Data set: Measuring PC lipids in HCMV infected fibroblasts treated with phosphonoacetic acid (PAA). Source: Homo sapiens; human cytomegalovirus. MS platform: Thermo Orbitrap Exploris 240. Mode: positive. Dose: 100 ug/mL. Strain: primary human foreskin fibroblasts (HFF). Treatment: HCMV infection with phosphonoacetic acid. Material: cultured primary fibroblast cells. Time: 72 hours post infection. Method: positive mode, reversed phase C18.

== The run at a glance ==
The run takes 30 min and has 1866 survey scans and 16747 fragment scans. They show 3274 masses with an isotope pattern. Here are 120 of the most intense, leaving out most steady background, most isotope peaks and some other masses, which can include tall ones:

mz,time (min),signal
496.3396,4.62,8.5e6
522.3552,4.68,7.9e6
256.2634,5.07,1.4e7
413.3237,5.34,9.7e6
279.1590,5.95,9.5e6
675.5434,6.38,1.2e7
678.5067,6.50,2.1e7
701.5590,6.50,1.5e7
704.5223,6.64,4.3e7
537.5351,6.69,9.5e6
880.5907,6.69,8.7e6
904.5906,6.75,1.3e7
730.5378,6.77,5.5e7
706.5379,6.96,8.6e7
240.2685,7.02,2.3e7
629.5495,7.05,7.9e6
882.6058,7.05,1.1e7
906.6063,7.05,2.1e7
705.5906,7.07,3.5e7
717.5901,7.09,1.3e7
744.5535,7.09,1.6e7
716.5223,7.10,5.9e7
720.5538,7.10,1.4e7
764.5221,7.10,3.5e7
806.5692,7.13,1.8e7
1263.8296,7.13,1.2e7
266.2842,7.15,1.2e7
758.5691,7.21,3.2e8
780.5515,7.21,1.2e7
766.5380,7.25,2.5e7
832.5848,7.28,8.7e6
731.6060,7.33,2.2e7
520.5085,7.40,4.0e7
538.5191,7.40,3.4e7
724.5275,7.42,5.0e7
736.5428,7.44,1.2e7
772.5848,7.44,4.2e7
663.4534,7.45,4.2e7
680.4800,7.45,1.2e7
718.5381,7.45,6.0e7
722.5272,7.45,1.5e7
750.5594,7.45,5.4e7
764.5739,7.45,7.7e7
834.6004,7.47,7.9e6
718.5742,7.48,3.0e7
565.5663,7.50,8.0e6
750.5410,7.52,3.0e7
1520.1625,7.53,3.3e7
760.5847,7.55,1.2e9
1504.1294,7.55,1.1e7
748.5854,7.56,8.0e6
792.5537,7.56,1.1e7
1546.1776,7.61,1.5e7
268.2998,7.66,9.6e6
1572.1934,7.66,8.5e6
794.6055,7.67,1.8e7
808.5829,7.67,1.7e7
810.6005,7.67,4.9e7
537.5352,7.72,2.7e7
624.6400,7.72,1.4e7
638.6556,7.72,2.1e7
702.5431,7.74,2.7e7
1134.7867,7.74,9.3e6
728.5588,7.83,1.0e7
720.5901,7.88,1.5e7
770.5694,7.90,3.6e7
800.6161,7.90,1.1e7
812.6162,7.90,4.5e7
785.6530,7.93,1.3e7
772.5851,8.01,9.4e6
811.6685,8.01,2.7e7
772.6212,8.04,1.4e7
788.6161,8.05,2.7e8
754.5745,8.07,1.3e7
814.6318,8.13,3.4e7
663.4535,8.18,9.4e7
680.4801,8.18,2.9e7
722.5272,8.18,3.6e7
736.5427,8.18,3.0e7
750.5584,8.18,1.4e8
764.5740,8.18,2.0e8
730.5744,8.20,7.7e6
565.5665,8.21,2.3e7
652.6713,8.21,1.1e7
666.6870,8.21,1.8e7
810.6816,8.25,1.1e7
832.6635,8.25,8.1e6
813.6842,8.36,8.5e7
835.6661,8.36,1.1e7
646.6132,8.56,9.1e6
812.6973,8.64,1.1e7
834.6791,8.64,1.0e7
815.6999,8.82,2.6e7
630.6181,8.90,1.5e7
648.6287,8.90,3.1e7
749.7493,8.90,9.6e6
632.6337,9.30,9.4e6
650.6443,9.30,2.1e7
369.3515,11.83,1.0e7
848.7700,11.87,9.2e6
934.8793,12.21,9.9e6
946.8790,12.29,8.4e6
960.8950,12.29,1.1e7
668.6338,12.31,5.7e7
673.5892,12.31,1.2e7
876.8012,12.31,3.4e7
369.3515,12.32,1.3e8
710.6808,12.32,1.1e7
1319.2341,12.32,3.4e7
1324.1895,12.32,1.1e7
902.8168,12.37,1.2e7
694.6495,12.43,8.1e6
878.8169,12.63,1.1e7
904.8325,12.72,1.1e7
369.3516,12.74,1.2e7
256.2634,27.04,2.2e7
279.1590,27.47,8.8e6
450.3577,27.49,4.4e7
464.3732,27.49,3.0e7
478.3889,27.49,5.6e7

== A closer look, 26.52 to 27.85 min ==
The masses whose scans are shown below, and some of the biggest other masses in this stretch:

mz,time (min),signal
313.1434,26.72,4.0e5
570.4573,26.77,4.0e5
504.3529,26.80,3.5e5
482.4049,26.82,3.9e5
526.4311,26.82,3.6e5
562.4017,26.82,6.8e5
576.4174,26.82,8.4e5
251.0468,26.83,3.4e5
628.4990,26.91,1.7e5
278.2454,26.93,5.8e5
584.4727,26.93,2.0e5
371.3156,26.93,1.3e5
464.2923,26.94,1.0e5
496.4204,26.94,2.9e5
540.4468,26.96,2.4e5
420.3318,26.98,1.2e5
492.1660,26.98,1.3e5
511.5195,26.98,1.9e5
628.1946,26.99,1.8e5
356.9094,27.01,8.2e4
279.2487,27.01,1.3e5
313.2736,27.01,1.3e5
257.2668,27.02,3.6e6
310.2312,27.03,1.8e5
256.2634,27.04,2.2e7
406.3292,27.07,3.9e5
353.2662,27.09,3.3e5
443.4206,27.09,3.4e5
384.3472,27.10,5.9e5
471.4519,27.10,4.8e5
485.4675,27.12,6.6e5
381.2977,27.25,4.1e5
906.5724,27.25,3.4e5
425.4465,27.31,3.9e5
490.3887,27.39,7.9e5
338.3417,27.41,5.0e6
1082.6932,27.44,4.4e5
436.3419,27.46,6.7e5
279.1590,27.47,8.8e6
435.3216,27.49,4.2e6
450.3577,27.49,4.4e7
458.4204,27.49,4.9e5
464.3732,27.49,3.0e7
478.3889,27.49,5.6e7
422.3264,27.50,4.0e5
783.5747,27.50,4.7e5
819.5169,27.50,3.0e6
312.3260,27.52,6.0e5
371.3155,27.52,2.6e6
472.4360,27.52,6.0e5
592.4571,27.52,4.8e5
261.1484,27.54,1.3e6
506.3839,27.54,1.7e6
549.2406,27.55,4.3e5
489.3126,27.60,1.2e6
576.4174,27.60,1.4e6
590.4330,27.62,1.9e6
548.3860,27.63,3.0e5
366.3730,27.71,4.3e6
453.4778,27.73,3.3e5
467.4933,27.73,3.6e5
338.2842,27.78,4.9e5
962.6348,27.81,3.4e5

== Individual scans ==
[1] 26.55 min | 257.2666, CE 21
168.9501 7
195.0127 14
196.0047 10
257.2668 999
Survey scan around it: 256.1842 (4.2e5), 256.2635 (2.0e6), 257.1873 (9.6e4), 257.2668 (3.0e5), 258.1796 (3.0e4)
Tentative composition C16H34NO+. The selected precursor is its M+1 isotope peak.

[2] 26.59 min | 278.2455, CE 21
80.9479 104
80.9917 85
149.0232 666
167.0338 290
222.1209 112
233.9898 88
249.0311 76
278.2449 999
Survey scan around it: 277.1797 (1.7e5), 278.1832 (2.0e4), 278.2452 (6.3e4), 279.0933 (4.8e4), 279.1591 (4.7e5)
Tentative composition C16H33NNaO+. This ion alone may not settle the call.

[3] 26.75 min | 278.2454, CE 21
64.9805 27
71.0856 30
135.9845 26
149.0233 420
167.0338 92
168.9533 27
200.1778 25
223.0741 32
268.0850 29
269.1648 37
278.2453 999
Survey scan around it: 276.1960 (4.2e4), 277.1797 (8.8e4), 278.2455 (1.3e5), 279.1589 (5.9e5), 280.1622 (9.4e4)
Ion formula C16H33NNaO+; adduct and structure open. This ion alone may not settle the call.

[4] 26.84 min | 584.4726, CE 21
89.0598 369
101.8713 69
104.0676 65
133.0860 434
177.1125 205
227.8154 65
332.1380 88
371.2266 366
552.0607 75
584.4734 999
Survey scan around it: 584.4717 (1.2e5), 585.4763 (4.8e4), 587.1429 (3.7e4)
[M+NH4]+ of C30H62O9; a weak lead is CCCCCCCCCCCCCCOCCOCCOCCOCCOCCOCCOCCOCCO or something close to it. Estimated probability 0.52.
Peaks: 89.0598 = C4H9O2+; 133.0860 = C6H13O3+; 177.1125 = C8H17O4+; 371.2266 = C16H35O9+; 584.4734 = C30H66NO9+ precursor
Structure candidates for C30H62O9 [M+NH4]+, most likely first: CCCCCCCCCCCCCCOCCOCCOCCOCCOCCOCCOCCOCCO 50%; something else 50%

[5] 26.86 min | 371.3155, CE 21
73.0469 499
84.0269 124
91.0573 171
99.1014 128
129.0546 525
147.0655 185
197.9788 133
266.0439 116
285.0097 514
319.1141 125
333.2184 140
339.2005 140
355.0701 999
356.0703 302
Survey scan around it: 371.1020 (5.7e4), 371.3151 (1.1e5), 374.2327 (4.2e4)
Likely siloxane background ion. Estimated probability 0.95.

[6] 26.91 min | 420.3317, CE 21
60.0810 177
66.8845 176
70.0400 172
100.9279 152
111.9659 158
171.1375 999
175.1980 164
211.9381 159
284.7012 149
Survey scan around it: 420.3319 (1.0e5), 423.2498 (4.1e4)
Ion formula C22H46NO6+; adduct and structure open. This scan alone may not settle the call. Estimated probability 0.95.
Peaks: 60.0810 = C3H10N+; 171.1375 = C10H19O2+
Structure candidates for C22H42O6 [M+NH4]+, most likely first: Triethylene glycol bis(2-ethylhexanoate), CCCCC(CC)C(=O)OCCOCCOCCOC(=O)C(CC)CCCC 12%; something else 88%

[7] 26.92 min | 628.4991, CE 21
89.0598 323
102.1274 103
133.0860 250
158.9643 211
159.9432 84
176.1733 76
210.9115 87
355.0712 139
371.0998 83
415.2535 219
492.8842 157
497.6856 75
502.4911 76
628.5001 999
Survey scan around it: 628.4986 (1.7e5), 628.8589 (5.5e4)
Tentative composition C32H70NO10+.

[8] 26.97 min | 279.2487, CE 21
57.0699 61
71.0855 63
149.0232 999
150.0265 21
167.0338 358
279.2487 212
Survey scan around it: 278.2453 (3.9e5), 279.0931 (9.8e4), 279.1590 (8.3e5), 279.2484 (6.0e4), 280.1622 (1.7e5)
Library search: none. No confident formula. The spectrum may be mixed.

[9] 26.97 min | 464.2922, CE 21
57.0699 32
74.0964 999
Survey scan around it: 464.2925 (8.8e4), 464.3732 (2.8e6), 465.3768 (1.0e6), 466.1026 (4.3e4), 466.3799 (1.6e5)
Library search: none. Tentative formulas, best first: C26H43NO4P+, score 0.42. The spectrum may be mixed.

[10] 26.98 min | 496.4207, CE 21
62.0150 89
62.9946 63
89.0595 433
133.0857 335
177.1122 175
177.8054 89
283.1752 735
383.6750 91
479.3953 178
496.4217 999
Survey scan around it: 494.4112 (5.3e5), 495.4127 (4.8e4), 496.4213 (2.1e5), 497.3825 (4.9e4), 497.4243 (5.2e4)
Likely formula C26H54O7 ([M+NH4]+, ion C26H58NO7+). Estimated probability 0.88.
Peaks: 283.1752 = C12H27O7+; 479.3953 = C26H55O7+ loss of NH3; 496.4217 = C26H58NO7+ precursor

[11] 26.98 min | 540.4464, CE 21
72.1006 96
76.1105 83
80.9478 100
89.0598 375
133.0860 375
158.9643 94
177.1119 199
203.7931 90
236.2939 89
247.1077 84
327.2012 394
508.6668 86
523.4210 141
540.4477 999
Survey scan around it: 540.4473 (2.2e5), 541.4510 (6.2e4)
[M+NH4]+ of C28H58O8; a weak lead is CCCCCCCCCCCCCCOCCOCCOCCOCCOCCOCCOCCO or something close to it. Estimated probability 0.51. Likely class: Organooxygen compounds.
Peaks: 327.2012 = C14H31O8+; 523.4210 = C28H59O8+ loss of NH3; 540.4477 = C28H62NO8+ precursor
Structure candidates for C28H58O8 [M+NH4]+, most likely first: CCCCCCCCCCCCCCOCCOCCOCCOCCOCCOCCOCCO 45%; something else 55%

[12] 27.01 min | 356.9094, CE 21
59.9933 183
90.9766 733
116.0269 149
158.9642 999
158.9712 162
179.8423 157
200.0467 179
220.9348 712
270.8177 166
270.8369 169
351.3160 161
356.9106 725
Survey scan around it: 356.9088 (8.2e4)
Likely inorganic or metal-containing ion. Estimated probability 0.80.

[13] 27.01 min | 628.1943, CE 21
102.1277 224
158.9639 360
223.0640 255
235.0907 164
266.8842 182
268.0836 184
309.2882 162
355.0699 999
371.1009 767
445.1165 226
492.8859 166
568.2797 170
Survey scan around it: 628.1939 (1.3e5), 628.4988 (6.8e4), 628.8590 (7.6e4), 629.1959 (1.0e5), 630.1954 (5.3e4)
Likely siloxane background ion. Estimated probability 0.95. The spectrum may be mixed.

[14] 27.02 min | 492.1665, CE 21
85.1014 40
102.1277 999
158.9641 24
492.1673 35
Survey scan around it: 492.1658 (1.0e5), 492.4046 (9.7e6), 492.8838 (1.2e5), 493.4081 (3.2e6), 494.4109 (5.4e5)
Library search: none. Tentative formulas, best first: C27H26NO8+, score 0.14. The spectrum may be mixed.

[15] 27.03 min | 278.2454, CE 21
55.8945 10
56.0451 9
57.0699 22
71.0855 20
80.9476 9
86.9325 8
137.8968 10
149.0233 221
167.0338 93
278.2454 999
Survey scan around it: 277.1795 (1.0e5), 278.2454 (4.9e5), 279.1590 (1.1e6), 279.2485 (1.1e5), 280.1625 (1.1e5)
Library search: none. No confident formula.

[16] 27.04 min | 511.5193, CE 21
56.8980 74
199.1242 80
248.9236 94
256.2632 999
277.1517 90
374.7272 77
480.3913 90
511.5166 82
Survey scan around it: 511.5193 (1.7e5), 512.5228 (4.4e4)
Tentative composition C32H67N2O2+. This scan alone may not settle the call. Estimated probability 0.84.
Peaks: 256.2632 = C16H34NO+; 511.5166 = C32H67N2O2+ precursor

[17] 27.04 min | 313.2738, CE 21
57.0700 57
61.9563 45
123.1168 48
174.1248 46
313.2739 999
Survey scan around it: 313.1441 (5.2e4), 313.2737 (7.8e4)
Tentative composition C19H37O3+. Estimated probability 0.60.
Peaks: 57.0700 = C4H9+; 123.1168 = C9H15+; 313.2739 = C19H37O3+ precursor

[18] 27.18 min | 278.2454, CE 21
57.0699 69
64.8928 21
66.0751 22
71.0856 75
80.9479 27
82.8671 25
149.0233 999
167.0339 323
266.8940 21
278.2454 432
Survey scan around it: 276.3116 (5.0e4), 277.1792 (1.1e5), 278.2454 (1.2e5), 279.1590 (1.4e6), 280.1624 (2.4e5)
Ion formula C16H33NNaO+; adduct and structure open. This ion alone may not settle the call.

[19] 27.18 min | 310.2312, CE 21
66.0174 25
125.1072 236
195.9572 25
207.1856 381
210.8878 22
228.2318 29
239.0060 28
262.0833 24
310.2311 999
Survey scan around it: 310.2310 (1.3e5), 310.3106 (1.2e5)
Tentative composition C17H32N3S+. Estimated probability 0.66.
Peaks: 125.1072 = C7H13N2+; 207.1856 = C13H23N2+; 310.2311 = C17H32N3S+ precursor

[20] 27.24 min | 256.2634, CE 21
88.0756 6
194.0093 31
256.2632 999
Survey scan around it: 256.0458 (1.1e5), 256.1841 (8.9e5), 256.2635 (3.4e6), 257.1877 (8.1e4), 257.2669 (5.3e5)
Ion formula C16H34NO+; adduct and structure open. This scan alone may not settle the call.

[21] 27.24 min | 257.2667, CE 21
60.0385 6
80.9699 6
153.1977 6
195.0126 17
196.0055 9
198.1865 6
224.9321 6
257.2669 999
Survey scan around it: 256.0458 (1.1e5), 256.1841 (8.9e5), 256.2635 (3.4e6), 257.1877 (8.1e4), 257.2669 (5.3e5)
Tentative composition C16H34NO+. The selected precursor is its M+1 isotope peak.

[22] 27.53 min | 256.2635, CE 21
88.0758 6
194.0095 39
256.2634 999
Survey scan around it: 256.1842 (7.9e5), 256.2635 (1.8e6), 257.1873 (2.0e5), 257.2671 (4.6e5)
Ion formula C16H34NO+; adduct and structure open. Possibly formed in the source.

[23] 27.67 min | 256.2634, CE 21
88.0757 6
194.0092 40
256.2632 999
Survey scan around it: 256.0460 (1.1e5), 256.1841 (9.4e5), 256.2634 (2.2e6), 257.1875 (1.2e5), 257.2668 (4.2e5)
Ion formula C16H34NO+; adduct and structure open. This scan alone may not settle the call.

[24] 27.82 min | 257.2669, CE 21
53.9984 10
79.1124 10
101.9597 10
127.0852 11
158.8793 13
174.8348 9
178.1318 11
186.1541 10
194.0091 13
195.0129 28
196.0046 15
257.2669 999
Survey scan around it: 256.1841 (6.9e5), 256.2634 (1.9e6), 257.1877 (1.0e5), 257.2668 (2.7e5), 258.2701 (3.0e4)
Tentative composition C16H34NO+. The selected precursor is its M+1 isotope peak.

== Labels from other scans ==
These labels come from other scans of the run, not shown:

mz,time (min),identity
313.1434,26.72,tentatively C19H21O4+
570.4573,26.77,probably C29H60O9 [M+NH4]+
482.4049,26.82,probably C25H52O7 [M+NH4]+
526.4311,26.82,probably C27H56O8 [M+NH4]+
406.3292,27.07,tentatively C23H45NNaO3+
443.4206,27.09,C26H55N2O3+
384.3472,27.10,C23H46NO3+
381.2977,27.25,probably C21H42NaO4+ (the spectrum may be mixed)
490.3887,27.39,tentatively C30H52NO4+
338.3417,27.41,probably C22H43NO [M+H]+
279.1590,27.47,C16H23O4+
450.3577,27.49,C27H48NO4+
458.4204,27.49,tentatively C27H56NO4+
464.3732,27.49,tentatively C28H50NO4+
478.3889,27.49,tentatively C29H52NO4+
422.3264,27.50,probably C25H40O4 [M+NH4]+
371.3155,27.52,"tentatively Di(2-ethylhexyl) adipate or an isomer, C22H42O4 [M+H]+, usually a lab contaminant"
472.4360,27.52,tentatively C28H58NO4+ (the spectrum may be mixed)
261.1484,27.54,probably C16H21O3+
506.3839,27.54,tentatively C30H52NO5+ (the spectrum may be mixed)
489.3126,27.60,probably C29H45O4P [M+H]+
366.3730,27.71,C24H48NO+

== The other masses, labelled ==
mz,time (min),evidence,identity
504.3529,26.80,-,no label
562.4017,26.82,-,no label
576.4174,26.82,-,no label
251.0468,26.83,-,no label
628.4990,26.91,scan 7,tentatively C32H70NO10+
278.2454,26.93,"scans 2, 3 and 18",tentatively C16H33NNaO+
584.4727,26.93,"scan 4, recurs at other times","tentatively CCCCCCCCCCCCCCOCCOCCOCCOCCOCCOCCOCCOCCO or an isomer, C30H62O9 [M+NH4]+, usually a lab contaminant (perhaps background, or a peak's tail)"
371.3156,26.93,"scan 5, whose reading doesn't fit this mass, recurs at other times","no label (perhaps background, or a peak's tail)"
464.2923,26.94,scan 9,no label
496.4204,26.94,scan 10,probably C26H54O7 [M+NH4]+
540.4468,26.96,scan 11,"tentatively CCCCCCCCCCCCCCOCCOCCOCCOCCOCCOCCOCCO or an isomer, C28H58O8 [M+NH4]+, usually a lab contaminant"
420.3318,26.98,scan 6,probably C22H46NO6+
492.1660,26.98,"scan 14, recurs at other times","no label (perhaps background, or a peak's tail)"
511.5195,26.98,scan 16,tentatively C32H67N2O2+
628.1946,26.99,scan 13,probably a siloxane background ion
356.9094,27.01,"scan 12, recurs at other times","probably an inorganic or metal-containing ion (perhaps background, or a peak's tail)"
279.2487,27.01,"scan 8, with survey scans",probably an isotope peak of 278.2454
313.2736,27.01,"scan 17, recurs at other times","tentatively C19H37O3+ (perhaps background, or a peak's tail)"
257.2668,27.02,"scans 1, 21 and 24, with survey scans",probably an isotope peak of 256.2634
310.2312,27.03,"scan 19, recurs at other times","tentatively C17H32N3S+ (perhaps background, or a peak's tail)"
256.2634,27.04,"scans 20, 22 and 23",probably C16H34NO+
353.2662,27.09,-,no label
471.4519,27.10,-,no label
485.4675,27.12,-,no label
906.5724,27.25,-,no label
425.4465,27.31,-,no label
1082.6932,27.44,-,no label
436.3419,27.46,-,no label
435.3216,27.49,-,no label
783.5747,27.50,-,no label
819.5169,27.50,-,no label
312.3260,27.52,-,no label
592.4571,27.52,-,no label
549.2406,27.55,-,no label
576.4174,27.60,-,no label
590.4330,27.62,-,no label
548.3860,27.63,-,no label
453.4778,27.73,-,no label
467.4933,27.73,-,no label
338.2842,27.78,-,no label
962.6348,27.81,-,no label